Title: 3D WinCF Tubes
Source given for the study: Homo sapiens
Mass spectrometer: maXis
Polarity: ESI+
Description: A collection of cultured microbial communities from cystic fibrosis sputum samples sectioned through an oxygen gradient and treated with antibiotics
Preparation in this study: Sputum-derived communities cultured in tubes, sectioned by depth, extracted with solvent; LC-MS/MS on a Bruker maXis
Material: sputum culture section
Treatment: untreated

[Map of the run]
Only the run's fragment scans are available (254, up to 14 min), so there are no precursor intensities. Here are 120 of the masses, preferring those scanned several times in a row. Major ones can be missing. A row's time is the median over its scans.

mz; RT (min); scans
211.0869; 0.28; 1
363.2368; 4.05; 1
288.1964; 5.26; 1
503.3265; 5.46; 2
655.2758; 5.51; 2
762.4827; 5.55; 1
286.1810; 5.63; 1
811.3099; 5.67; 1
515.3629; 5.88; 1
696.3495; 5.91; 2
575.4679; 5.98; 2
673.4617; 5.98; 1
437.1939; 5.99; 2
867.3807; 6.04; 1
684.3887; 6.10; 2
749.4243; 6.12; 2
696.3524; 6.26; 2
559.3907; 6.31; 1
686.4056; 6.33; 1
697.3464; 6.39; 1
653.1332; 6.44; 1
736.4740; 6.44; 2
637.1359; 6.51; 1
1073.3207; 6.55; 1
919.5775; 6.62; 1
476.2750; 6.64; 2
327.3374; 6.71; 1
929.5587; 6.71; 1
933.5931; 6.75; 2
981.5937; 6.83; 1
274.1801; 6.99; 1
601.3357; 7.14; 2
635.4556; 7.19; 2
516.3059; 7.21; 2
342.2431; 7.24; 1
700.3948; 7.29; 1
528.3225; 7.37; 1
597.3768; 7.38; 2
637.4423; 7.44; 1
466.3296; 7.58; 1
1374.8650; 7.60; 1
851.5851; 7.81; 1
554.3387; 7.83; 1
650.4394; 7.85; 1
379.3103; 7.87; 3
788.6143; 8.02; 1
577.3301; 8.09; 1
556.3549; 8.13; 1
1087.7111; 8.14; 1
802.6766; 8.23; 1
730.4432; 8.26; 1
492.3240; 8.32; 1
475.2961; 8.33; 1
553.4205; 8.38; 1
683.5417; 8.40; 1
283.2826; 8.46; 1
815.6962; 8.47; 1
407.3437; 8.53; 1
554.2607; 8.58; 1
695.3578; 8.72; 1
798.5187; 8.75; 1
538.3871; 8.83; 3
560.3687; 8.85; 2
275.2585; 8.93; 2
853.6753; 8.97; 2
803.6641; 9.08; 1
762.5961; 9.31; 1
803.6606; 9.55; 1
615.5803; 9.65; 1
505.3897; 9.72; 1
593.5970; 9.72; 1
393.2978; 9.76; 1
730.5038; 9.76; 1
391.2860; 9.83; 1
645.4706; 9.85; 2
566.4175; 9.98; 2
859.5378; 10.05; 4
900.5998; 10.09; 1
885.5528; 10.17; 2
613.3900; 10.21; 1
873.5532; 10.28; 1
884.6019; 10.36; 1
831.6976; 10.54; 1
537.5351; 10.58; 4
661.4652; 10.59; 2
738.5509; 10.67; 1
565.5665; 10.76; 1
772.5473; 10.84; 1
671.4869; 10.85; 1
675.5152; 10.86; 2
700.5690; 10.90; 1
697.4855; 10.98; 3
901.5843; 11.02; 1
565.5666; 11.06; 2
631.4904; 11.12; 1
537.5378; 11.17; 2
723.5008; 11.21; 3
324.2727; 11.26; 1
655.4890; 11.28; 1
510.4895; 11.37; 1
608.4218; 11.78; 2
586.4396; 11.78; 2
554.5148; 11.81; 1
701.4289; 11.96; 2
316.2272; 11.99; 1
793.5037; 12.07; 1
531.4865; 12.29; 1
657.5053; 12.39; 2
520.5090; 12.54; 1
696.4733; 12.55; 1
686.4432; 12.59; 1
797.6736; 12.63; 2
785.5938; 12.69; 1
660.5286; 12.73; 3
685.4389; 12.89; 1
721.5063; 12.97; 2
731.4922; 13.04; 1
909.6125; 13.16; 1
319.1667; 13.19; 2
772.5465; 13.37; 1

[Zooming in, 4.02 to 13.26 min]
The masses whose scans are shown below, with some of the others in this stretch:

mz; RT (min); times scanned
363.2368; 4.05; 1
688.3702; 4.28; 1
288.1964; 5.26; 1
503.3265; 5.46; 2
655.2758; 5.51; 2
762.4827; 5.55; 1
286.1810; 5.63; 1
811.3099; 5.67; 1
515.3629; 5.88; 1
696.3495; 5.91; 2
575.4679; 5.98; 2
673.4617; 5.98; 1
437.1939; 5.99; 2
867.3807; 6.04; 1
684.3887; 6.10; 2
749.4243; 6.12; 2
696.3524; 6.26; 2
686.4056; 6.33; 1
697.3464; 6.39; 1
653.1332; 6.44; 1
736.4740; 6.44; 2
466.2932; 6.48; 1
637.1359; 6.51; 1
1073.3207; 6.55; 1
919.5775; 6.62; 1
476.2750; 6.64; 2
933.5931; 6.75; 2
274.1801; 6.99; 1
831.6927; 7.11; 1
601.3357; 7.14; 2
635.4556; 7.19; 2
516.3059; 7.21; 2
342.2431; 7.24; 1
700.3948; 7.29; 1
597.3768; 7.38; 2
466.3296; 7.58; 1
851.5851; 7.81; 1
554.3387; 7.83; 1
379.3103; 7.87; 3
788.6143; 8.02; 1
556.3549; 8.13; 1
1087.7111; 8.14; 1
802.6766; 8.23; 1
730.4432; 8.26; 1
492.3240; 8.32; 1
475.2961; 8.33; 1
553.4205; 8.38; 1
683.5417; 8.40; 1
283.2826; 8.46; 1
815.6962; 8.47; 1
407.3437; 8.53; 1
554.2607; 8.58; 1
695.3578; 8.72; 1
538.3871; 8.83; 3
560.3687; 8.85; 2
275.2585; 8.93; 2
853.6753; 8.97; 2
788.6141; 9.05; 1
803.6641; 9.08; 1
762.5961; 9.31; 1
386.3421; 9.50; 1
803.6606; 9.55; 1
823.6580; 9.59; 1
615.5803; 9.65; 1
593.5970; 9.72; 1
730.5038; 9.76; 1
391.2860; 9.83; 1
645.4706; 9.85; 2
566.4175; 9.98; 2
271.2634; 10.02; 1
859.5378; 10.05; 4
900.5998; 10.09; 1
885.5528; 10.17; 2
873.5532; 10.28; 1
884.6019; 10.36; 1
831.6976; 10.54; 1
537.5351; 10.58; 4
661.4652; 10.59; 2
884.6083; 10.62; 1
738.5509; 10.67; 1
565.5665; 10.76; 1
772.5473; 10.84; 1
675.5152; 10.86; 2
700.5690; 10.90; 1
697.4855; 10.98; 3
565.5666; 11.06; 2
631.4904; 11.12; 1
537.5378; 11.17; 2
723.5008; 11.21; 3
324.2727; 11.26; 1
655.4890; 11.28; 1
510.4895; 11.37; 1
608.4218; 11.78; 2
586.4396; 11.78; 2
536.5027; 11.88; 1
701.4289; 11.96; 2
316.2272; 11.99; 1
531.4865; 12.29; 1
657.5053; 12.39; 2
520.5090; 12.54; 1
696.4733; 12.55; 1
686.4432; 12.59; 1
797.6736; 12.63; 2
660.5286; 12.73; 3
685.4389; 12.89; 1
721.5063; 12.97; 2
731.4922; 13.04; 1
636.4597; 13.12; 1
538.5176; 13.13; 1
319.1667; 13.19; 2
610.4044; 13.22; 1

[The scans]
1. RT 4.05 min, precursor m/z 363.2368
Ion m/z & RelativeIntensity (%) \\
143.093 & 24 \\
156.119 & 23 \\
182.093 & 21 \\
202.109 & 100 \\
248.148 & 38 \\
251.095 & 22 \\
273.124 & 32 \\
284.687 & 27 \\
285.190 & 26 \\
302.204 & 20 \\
Mass differences fit C6H6 to 285.190.

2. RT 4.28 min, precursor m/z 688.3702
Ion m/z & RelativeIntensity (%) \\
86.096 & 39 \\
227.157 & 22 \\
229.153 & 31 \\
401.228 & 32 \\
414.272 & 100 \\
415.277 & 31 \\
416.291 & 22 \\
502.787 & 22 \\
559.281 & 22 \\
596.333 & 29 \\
Low-mass fragments fit 86.096 C5H12N+. Often a marker: 86.096 (leucine or isoleucine immonium); isomers are possible.

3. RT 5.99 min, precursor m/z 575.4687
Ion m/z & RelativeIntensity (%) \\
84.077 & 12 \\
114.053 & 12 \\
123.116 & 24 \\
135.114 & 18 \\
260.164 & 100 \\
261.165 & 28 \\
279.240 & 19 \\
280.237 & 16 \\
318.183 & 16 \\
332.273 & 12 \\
Unassigned.

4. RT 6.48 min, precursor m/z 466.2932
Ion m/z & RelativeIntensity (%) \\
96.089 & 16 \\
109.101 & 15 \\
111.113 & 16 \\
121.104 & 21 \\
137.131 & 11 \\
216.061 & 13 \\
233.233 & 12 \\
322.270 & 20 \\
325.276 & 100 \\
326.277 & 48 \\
lysophosphatidylethanolamine; LPE 17:1; C22H44NO7P; [M+H]+. Double-bond position and branching are not determined.
Peak formulas, by exact mass:
- 322.270 = C20H36NO2+
- 216.061 = C5H15NO6P+
- 137.131 = C10H17+
- 109.101 = C8H13+

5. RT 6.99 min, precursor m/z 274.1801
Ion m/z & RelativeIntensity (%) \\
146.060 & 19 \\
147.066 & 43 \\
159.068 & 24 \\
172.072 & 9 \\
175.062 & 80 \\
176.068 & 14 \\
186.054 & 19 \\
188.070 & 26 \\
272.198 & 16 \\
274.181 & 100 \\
Ion C17H24NO2+, likely [M+H]+ of C17H23NO2; structure open. (p = 0.94).
Candidates for C17H23NO2 [M+H]+, with the chance of each:
- 3-hydroxy-2-octyl-1H-quinolin-4-one, CCCCCCCCc1nc2ccccc2c(O)c1O (in silico): 0.08
- 2-n-octyl-4-hydroxyquinoline N-oxide, CCCCCCCCc1cc(O)c2ccccc2[n+]1[O-]: 0.04
- 1-hydroxy-2-octylquinolin-4-one, CCCCCCCCc1cc(=O)c2ccccc2n1O: 0.04
- none of these: 0.84
Peak formulas, by exact mass:
- 274.181 = C17H24NO2+ (precursor)
- 188.070 = C11H10NO2+ (loss of C6H14)
- 146.060 = C9H8NO+

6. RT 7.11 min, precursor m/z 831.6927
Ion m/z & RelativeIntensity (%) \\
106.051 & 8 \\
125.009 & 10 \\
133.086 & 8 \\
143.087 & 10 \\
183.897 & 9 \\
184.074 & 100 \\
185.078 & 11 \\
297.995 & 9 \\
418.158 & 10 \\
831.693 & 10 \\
Best ion formula, uncertain: C47H96N2O7P+. A better scan would help confirm this. (p = 0.74).
Peak formulas, by exact mass:
- 831.693 = C47H96N2O7P+ (precursor)
- 106.051 = C3H8NO3+

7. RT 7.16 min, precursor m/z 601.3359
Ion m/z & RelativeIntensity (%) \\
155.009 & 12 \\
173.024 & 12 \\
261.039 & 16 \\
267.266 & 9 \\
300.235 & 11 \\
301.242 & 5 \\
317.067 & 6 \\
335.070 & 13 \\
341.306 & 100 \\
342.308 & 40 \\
Probably LPI 18:0, C27H53O12P, as [M+H]+. (p = 0.72).
Peak formulas, by exact mass:
- 341.306 = C21H41O3+
- 335.070 = C9H20O11P+
- 267.266 = C18H35O+
- 261.039 = C13H9O6+
- 155.009 = C3H8O5P+

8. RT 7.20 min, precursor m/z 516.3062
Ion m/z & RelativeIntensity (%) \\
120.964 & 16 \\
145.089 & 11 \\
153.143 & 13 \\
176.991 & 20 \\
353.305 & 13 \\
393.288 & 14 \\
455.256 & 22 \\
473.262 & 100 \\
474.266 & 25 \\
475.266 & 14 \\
Ion C24H48NNaO7P+, likely [M+Na]+ of C24H48NO7P; structure open. (p = 0.83). Class: Glycerophospholipids.
Peak formulas, by exact mass:
- 473.262 = C22H43NaO7P+ (loss of C2H5N)
- 353.305 = C22H41O3+
- 176.991 = C3H7NaO5P+

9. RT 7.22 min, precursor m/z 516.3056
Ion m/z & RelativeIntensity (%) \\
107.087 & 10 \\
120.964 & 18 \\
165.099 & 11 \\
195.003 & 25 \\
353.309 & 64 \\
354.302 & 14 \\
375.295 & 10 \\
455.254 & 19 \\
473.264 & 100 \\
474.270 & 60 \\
A weak lead: LPE 19:1, C24H48NO7P, [M+Na]+. (p = 0.58).
Peak formulas, by exact mass:
- 473.264 = C22H43NaO7P+ (loss of C2H5N)
- 455.254 = C22H41NaO6P+ (loss of C2H7NO)

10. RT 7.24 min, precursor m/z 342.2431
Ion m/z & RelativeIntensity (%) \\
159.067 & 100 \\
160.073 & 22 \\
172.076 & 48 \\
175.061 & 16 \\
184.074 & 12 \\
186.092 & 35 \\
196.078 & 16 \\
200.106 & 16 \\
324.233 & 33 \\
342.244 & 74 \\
Ion C22H32NO2+, likely [M+H]+ of C22H31NO2; structure open. (p = 0.93). Class: Quinolines and derivatives.
Peak formulas, by exact mass:
- 342.244 = C22H32NO2+ (precursor)
- 324.233 = C22H30NO+ (loss of H2O)
- 200.106 = C13H14NO+
- 186.092 = C12H12NO+
- 172.076 = C11H10NO+

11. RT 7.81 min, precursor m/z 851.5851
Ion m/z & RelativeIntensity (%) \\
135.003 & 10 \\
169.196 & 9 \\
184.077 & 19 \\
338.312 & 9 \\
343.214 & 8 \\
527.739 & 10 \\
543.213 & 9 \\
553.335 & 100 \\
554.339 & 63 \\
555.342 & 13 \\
Best ion formula, uncertain: C46H85NaO10P+. Another ion of the same compound would help confirm this.

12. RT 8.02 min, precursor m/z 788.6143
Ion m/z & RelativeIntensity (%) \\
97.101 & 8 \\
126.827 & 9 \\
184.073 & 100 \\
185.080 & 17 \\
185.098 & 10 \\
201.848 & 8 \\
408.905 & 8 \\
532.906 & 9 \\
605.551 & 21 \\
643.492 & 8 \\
Level 3: PC 36:1 | C44H86NO8P | [M+H]+.
Peak formulas, by exact mass:
- 605.551 = C39H73O4+
- 185.080 = C9H13O4+
- 184.073 = C5H15NO4P+
- 97.101 = C7H13+

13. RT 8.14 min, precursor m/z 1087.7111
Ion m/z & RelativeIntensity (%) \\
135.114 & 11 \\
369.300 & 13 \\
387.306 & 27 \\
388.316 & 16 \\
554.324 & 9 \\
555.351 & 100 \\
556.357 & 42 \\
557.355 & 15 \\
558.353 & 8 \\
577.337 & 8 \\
Best ion formula, uncertain: C56H104NaO18+. A better scan would help confirm this. Some main peaks are unassigned, so the spectrum may be mixed.

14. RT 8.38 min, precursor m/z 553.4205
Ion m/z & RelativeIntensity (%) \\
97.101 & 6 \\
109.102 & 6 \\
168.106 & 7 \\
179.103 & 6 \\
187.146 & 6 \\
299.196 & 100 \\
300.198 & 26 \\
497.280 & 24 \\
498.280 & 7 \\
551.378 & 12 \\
Best ion formula, uncertain: C31H57N2O6+. (p = 0.63).
Peak formulas, by exact mass:
- 299.196 = C15H27N2O4+
- 187.146 = C14H19+
- 179.103 = C6H15N2O4+
- 109.102 = C8H13+
- 97.101 = C7H13+

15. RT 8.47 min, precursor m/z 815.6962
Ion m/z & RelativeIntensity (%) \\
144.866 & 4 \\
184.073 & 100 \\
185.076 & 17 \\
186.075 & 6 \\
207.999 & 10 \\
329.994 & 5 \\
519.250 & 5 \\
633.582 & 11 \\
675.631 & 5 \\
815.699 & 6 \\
Fragments are those of a sphingomyelin. Mass fits SM 42:1;O2, C47H95N2O6P, as [M+H]+. Only the total of carbons and double bonds is known.
Peak formulas, by exact mass:
- 815.699 = C47H96N2O6P+ (precursor)
- 207.999 = C5H7NO6P+
- 184.073 = C5H15NO4P+

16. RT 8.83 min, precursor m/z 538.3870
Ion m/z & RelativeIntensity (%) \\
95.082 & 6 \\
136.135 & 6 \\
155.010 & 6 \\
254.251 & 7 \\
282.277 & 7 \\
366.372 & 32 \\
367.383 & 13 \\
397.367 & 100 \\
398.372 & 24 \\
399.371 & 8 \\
Lipid: LPE 22:0 (C27H56NO7P, [M+H]+).
Peak formulas, by exact mass:
- 397.367 = C25H49O3+
- 366.372 = C24H48NO+
- 282.277 = C18H36NO+
- 155.010 = C3H8O5P+

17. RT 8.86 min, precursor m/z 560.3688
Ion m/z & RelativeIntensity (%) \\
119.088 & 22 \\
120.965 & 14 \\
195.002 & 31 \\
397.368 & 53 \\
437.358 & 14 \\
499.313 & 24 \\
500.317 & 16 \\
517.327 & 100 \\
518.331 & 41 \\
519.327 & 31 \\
Comes out with scan 16, and together they fit one molecule, C27H56NO7P, as [M+H]+ there and [M+Na]+ here. A weak lead: LPE 22:0, C27H56NO7P, [M+Na]+. (p = 0.52).
Peak formulas, by exact mass:
- 517.327 = C25H51NaO7P+ (loss of C2H5N)
- 499.313 = C25H49NaO6P+ (loss of C2H7NO)
- 437.358 = C25H50NaO4+
- 397.368 = C25H49O3+
- 195.002 = C3H9NaO6P+

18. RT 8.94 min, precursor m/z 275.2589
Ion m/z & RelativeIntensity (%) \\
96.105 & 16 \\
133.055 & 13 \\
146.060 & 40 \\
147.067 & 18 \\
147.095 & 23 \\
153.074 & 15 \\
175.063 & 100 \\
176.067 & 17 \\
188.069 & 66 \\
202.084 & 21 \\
Unassigned.

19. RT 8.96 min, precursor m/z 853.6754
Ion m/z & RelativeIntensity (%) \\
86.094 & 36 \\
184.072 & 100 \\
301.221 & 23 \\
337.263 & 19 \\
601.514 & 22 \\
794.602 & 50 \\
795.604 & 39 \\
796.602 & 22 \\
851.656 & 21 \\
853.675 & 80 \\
Best ion formula, uncertain: C49H94N2O7P+.
Peak formulas, by exact mass:
- 853.675 = C49H94N2O7P+ (precursor)
- 795.604 = C45H84N2O7P+ (loss of C4H10)
- 794.602 = C46H85NO7P+ (loss of C3H9N)
- 184.072 = C5H15NO4P+

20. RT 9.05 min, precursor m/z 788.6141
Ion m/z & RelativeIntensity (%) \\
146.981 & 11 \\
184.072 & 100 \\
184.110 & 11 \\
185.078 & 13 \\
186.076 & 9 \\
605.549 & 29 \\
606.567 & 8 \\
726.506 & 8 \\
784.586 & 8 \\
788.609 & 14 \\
Ion C44H87NO8P+, likely [M+H]+ of C44H86NO8P; structure open. (p = 0.84). Class: Glycerophospholipids.
Peak formulas, by exact mass:
- 788.609 = C44H87NO8P+ (precursor)
- 605.549 = C39H73O4+
- 186.076 = C8H12NO4+
- 184.072 = C5H15NO4P+

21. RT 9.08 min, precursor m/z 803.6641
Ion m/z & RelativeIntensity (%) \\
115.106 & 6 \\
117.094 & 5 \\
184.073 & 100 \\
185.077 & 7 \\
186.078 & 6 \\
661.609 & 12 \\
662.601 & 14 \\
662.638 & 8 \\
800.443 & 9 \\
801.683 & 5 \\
Ion formula C45H92N2O7P+; adduct and structure open. (p = 0.97). Class: Glycerophospholipids.
Peak formulas, by exact mass:
- 184.073 = C5H15NO4P+

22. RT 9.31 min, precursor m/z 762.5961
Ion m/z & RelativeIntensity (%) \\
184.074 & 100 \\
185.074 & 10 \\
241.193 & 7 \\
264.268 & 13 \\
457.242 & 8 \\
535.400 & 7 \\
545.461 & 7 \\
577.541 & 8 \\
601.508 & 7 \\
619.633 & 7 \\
[M+H]+ of PC 34:0, C42H84NO8P (rule-based lipid annotation).
Peak formulas, by exact mass:
- 264.268 = C18H34N+
- 241.193 = C18H25+

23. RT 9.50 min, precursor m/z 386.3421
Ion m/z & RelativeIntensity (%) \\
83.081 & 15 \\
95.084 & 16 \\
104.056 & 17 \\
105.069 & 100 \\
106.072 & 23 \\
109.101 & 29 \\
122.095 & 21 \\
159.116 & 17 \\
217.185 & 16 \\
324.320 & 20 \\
Best ion formula, uncertain: C26H44NO+.

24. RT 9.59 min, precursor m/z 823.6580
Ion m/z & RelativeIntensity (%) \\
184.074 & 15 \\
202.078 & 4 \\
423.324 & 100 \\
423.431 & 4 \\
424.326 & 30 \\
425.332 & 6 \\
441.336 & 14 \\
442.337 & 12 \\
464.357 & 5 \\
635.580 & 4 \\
Ion formula C54H88NaO4+; adduct and structure open. (p = 0.94) Class: Steroids and steroid derivatives.

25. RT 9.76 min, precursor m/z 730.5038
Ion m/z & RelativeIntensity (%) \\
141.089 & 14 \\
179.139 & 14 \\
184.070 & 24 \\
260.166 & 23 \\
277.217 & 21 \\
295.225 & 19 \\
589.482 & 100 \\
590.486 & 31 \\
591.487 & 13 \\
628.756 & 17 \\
Best ion formula, uncertain: C39H73NO9P+. (p = 0.82). Class: Glycerophospholipids.
Peak formulas, by exact mass:
- 589.482 = C37H65O5+
- 295.225 = C18H31O3+
- 277.217 = C18H29O2+
- 260.166 = C16H22NO2+
- 141.089 = C8H13O2+

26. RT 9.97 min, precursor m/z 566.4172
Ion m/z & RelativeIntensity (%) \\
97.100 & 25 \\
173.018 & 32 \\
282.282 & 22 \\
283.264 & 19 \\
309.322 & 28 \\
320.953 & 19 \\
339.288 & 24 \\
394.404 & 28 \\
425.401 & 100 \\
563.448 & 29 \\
Fragments are those of a lysophosphatidylethanolamine. Mass fits LPE 24:0, C29H60NO7P, as [M+H]+.
Peak formulas, by exact mass:
- 425.401 = C27H53O3+
- 394.404 = C26H52NO+
- 339.288 = C21H39O3+
- 283.264 = C18H35O2+
- 97.100 = C7H13+

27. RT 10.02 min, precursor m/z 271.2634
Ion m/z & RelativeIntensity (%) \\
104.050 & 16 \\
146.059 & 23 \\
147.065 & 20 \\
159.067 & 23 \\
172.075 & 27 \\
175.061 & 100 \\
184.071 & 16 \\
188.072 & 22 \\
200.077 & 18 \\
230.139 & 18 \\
Best ion formula, uncertain: C17H35O2+. Some main peaks are unassigned, so the spectrum may be mixed.

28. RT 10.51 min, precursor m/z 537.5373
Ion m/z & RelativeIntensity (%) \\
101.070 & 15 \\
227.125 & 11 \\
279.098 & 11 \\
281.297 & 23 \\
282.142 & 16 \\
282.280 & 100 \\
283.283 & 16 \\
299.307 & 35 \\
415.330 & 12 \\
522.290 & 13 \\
Best ion formula, uncertain: C34H69N2O2+.

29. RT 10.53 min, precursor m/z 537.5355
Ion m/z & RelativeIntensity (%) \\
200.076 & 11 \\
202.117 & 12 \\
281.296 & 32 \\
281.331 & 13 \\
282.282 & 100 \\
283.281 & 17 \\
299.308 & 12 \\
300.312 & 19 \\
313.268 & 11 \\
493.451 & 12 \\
Best ion formula, uncertain: C34H69N2O2+. A better scan would help confirm this.

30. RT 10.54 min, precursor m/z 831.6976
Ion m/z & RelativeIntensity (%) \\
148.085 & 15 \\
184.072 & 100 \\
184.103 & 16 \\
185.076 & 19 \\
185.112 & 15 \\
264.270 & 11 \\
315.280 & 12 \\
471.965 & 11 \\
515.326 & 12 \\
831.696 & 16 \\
A weak lead: SM 42:1;O3, C47H95N2O7P, [M+H]+.

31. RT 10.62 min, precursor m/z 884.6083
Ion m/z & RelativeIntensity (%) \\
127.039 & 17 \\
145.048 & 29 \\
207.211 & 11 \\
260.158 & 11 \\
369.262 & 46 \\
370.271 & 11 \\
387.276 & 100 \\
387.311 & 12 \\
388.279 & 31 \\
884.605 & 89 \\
A weak lead: Hex2Cer 34:1;O2, C46H87NO13, [M+Na]+. Another ion of the same compound would help confirm this. (p = 0.62).
Peak formulas, by exact mass:
- 884.605 = C46H87NNaO13+ (precursor)
- 387.311 = C22H43O5+
- 207.211 = C15H27+
- 127.039 = C6H7O3+

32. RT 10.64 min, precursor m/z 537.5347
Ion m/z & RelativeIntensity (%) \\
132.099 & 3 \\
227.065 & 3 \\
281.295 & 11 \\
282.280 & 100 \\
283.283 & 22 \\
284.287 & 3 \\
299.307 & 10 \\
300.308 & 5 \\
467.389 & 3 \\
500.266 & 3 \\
Best ion formula, uncertain: C34H69N2O2+. A better scan would help confirm this. (p = 0.73).
Candidates for C34H68N2O2 [M+H]+, with the chance of each:
- N-[2-(hexadecanoylamino)ethyl]hexadecanamide, CCCCCCCCCCCCCCCC(=O)NCCNC(=O)CCCCCCCCCCCCCCC: 0.24
- 2-hexyl-N-[2-(2-hexyldecanoylamino)ethyl]decanamide, CCCCCCCCC(CCCCCC)C(=O)NCCNC(=O)C(CCCCCC)CCCCCCCC: 0.03
- none of these: 0.73
Peak formulas, by exact mass:
- 299.307 = C18H39N2O+
- 282.280 = C18H36NO+
- 281.295 = C18H37N2+

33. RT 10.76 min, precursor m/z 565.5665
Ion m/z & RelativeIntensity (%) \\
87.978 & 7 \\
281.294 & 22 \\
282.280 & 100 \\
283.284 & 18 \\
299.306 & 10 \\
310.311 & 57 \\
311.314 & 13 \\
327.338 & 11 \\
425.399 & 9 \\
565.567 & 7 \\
Tentatively N-[2-(hexadecanoylamino)ethyl]octadecanamide, CCCCCCCCCCCCCCCCCC(=O)NCCNC(=O)CCCCCCCCCCCCCCC or a related isomer (C36H72N2O2, [M+H]+). A better scan would help confirm this. (p = 0.69).
Peak formulas, by exact mass:
- 565.567 = C36H73N2O2+ (precursor)
- 327.338 = C20H43N2O+
- 310.311 = C20H40NO+
- 299.306 = C18H39N2O+
- 282.280 = C18H36NO+
- 281.294 = C18H37N2+

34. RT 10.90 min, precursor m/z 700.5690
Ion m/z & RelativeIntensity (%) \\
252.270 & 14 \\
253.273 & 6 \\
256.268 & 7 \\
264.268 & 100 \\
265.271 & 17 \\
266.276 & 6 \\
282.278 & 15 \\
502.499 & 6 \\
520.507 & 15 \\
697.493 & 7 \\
Level 3: HexCer 18:1;O2/16:0 | C40H77NO8 | [M+H]+.
Peak formulas, by exact mass:
- 520.507 = C34H66NO2+
- 502.499 = C34H64NO+
- 282.278 = C18H36NO+
- 264.268 = C18H34N+
- 252.270 = C17H34N+

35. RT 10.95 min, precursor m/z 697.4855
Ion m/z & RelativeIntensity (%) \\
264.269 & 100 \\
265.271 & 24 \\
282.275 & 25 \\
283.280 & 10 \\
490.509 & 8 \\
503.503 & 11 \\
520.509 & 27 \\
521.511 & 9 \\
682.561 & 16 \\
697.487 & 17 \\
Best ion formula, uncertain: C39H70O8P+. Another ion of the same compound would help confirm this. Some main peaks are unassigned, so the spectrum may be mixed.

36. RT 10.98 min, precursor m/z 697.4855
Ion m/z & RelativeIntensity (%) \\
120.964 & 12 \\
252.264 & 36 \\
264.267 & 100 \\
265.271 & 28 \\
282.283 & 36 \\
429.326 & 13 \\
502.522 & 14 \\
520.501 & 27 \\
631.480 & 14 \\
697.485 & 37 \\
Best ion formula, uncertain: C39H70O8P+. Another ion of the same compound would help confirm this. Some main peaks are unassigned, so the spectrum may be mixed.

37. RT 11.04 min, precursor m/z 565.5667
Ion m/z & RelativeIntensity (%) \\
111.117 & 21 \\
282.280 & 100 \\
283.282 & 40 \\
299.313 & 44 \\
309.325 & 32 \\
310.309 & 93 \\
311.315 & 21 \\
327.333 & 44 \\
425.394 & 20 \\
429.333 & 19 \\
Ion formula C36H73N2O2+; adduct and structure open. A better scan would help confirm this.

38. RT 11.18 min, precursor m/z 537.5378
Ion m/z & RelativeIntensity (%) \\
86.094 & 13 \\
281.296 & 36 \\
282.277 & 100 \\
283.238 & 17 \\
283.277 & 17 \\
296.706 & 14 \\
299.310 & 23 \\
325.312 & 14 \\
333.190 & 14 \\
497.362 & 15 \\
Best ion formula, uncertain: C34H69N2O2+.

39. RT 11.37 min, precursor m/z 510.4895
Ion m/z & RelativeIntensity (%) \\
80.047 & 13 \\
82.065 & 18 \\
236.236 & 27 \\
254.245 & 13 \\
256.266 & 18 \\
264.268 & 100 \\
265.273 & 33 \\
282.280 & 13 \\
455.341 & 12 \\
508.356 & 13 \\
Cer 18:1;O2/14:0, C32H63NO3, [M+H]+; ceramide by its class-specific fragments.
Peak formulas, by exact mass:
- 282.280 = C18H36NO+
- 264.268 = C18H34N+
- 254.245 = C16H32NO+
- 236.236 = C16H30N+
- 82.065 = C5H8N+

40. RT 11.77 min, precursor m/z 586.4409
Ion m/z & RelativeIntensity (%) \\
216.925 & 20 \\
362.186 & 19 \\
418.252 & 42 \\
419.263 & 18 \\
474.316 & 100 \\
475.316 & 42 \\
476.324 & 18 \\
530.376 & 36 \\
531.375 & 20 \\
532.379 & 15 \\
Best ion formula, uncertain: C38H56N3O2+. A better scan would help confirm this.

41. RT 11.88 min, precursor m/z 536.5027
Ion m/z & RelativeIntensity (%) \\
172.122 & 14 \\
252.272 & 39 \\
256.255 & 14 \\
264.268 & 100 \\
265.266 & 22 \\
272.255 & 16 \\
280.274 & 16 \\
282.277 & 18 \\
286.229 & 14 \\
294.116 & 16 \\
ceramide; Cer 18:1;O2/16:1; C34H65NO3; [M+H]+.
Peak formulas, by exact mass:
- 282.277 = C18H36NO+
- 272.255 = C16H34NO2+
- 264.268 = C18H34N+

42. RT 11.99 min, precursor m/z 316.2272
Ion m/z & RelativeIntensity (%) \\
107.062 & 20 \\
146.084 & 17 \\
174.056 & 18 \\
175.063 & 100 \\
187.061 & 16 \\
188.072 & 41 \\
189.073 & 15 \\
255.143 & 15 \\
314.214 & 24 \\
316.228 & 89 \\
Ion C20H30NO2+, likely [M+H]+ of C20H29NO2; structure open.

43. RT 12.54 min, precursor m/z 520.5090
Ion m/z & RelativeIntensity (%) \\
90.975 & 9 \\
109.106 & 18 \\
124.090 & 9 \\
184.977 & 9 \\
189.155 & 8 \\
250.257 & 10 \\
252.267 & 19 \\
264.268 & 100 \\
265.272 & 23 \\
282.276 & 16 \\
Cer 18:1;O2/16:0, C34H67NO3, [M+H-H2O]+; ceramide by its class-specific fragments.
Peak formulas, by exact mass:
- 282.276 = C18H36NO+
- 264.268 = C18H34N+
- 252.267 = C17H34N+

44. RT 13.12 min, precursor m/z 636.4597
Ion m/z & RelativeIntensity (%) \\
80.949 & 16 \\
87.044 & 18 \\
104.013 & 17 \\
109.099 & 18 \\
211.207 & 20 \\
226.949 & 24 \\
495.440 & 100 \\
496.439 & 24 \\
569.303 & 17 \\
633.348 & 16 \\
phosphatidylethanolamine; PE 28:0; C33H66NO8P; [M+H]+. Only the total of carbons and double bonds is known.
Peak formulas, by exact mass:
- 495.440 = C31H59O4+
- 211.207 = C14H27O+
- 87.044 = C4H7O2+

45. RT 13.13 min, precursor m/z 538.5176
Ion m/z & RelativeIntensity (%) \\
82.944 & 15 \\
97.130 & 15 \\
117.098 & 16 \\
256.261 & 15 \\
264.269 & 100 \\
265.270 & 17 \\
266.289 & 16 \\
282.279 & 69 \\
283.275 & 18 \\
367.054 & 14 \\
Level 3: Cer 18:1;O2/16:0 | C34H67NO3 | [M+H]+. Double-bond positions are not determined.
Peak formulas, by exact mass:
- 282.279 = C18H36NO+
- 264.269 = C18H34N+
- 256.261 = C16H34NO+

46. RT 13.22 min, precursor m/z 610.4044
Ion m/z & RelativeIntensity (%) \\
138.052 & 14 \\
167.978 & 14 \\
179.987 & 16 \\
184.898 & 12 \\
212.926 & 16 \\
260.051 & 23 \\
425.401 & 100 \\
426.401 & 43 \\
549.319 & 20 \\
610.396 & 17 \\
Best ion formula, uncertain: C30H61NO9P+. A better scan would help confirm this.

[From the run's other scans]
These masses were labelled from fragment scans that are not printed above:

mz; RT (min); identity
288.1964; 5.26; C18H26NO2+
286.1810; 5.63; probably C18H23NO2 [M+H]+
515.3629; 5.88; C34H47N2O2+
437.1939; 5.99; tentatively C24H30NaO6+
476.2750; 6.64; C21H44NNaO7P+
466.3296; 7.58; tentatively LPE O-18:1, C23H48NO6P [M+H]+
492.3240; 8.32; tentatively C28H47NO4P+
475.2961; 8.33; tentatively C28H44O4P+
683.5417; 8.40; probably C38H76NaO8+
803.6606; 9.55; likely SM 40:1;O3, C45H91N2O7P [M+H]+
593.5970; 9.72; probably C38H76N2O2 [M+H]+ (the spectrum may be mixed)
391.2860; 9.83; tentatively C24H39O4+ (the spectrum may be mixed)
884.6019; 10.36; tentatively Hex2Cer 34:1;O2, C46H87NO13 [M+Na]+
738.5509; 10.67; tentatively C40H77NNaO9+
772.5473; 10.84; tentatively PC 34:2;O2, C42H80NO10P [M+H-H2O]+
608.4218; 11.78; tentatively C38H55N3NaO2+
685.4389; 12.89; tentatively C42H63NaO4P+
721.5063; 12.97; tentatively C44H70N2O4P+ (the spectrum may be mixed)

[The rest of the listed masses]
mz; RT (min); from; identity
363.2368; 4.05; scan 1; no label
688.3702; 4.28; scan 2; no label
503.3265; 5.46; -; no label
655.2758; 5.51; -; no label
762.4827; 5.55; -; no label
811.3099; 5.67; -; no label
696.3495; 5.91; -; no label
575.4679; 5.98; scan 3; no label
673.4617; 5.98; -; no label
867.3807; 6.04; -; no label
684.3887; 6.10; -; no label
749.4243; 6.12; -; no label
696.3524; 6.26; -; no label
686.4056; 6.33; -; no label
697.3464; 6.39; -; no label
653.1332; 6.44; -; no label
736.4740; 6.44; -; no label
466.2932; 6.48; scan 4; LPE 17:1, C22H44NO7P [M+H]+
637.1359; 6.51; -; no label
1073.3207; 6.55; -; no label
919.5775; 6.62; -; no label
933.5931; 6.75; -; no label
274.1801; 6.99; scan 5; probably C17H23NO2 [M+H]+
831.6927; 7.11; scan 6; tentatively C47H96N2O7P+
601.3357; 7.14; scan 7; likely LPI 18:0, C27H53O12P [M+H]+
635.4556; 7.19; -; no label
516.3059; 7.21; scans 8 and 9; tentatively LPE 19:1, C24H48NO7P [M+Na]+
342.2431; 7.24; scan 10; probably C22H31NO2 [M+H]+
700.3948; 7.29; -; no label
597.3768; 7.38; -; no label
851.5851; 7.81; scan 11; tentatively C46H85NaO10P+
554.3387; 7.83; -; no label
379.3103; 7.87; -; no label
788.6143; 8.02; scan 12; PC 36:1, C44H86NO8P [M+H]+
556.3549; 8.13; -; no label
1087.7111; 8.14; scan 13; tentatively C56H104NaO18+ (the spectrum may be mixed)
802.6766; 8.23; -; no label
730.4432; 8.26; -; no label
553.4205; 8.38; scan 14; tentatively C31H57N2O6+
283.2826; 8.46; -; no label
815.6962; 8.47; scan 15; SM 42:1;O2, C47H95N2O6P [M+H]+
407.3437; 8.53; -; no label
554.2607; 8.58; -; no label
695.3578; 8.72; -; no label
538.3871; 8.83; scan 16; LPE 22:0, C27H56NO7P [M+H]+
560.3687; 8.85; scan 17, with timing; probably [M+Na]+ of the molecule that gives 538.3871 (LPE 22:0)
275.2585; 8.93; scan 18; no label
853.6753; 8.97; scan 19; tentatively C49H94N2O7P+
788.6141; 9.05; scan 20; probably C44H86NO8P [M+H]+
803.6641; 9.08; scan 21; C45H92N2O7P+
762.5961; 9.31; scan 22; PC 34:0, C42H84NO8P [M+H]+
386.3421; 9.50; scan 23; tentatively C26H44NO+
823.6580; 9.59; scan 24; C54H88NaO4+
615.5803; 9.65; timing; probably [M+Na]+ of the molecule that gives 593.5970 (C38H76N2O2)
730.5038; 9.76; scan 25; tentatively C39H73NO9P+
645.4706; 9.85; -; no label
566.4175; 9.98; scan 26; LPE 24:0, C29H60NO7P [M+H]+
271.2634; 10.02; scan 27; tentatively C17H35O2+ (the spectrum may be mixed)
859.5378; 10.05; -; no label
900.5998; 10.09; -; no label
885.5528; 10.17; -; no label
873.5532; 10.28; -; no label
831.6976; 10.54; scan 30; tentatively SM 42:1;O3, C47H95N2O7P [M+H]+
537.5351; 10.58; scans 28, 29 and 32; tentatively C34H69N2O2+
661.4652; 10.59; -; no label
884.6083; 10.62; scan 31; tentatively Hex2Cer 34:1;O2, C46H87NO13 [M+Na]+
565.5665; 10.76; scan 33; tentatively N-[2-(hexadecanoylamino)ethyl]octadecanamide or an isomer, C36H72N2O2 [M+H]+, usually a lab contaminant
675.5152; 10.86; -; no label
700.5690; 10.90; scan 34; HexCer 18:1;O2/16:0, C40H77NO8 [M+H]+
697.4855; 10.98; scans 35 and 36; tentatively C39H70O8P+ (the spectrum may be mixed)
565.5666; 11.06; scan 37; probably C36H73N2O2+
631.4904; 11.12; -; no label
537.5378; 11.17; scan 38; tentatively C34H69N2O2+
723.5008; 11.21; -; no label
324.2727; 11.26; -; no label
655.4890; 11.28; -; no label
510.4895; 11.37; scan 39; Cer 18:1;O2/14:0, C32H63NO3 [M+H]+
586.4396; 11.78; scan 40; tentatively C38H56N3O2+
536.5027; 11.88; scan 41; Cer 18:1;O2/16:1, C34H65NO3 [M+H]+
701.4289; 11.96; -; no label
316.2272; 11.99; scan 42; probably C20H29NO2 [M+H]+
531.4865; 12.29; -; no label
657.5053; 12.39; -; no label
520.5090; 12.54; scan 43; Cer 18:1;O2/16:0, C34H67NO3 [M+H-H2O]+
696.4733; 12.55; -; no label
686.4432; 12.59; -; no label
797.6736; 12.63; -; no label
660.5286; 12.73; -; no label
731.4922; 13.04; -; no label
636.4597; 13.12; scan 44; PE 28:0, C33H66NO8P [M+H]+
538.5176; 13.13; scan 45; Cer 18:1;O2/16:0, C34H67NO3 [M+H]+
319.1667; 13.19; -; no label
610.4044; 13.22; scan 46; tentatively C30H61NO9P+

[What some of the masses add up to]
- At 8.83 min, 2 masses probably come from one molecule, LPE 22:0 (C27H56NO7P): 538.3871 [M+H]+ and 560.3687 [M+Na]+.
- At 9.72 min, 2 masses probably come from one molecule, C38H76N2O2: 593.5970 [M+H]+ and 615.5803 [M+Na]+.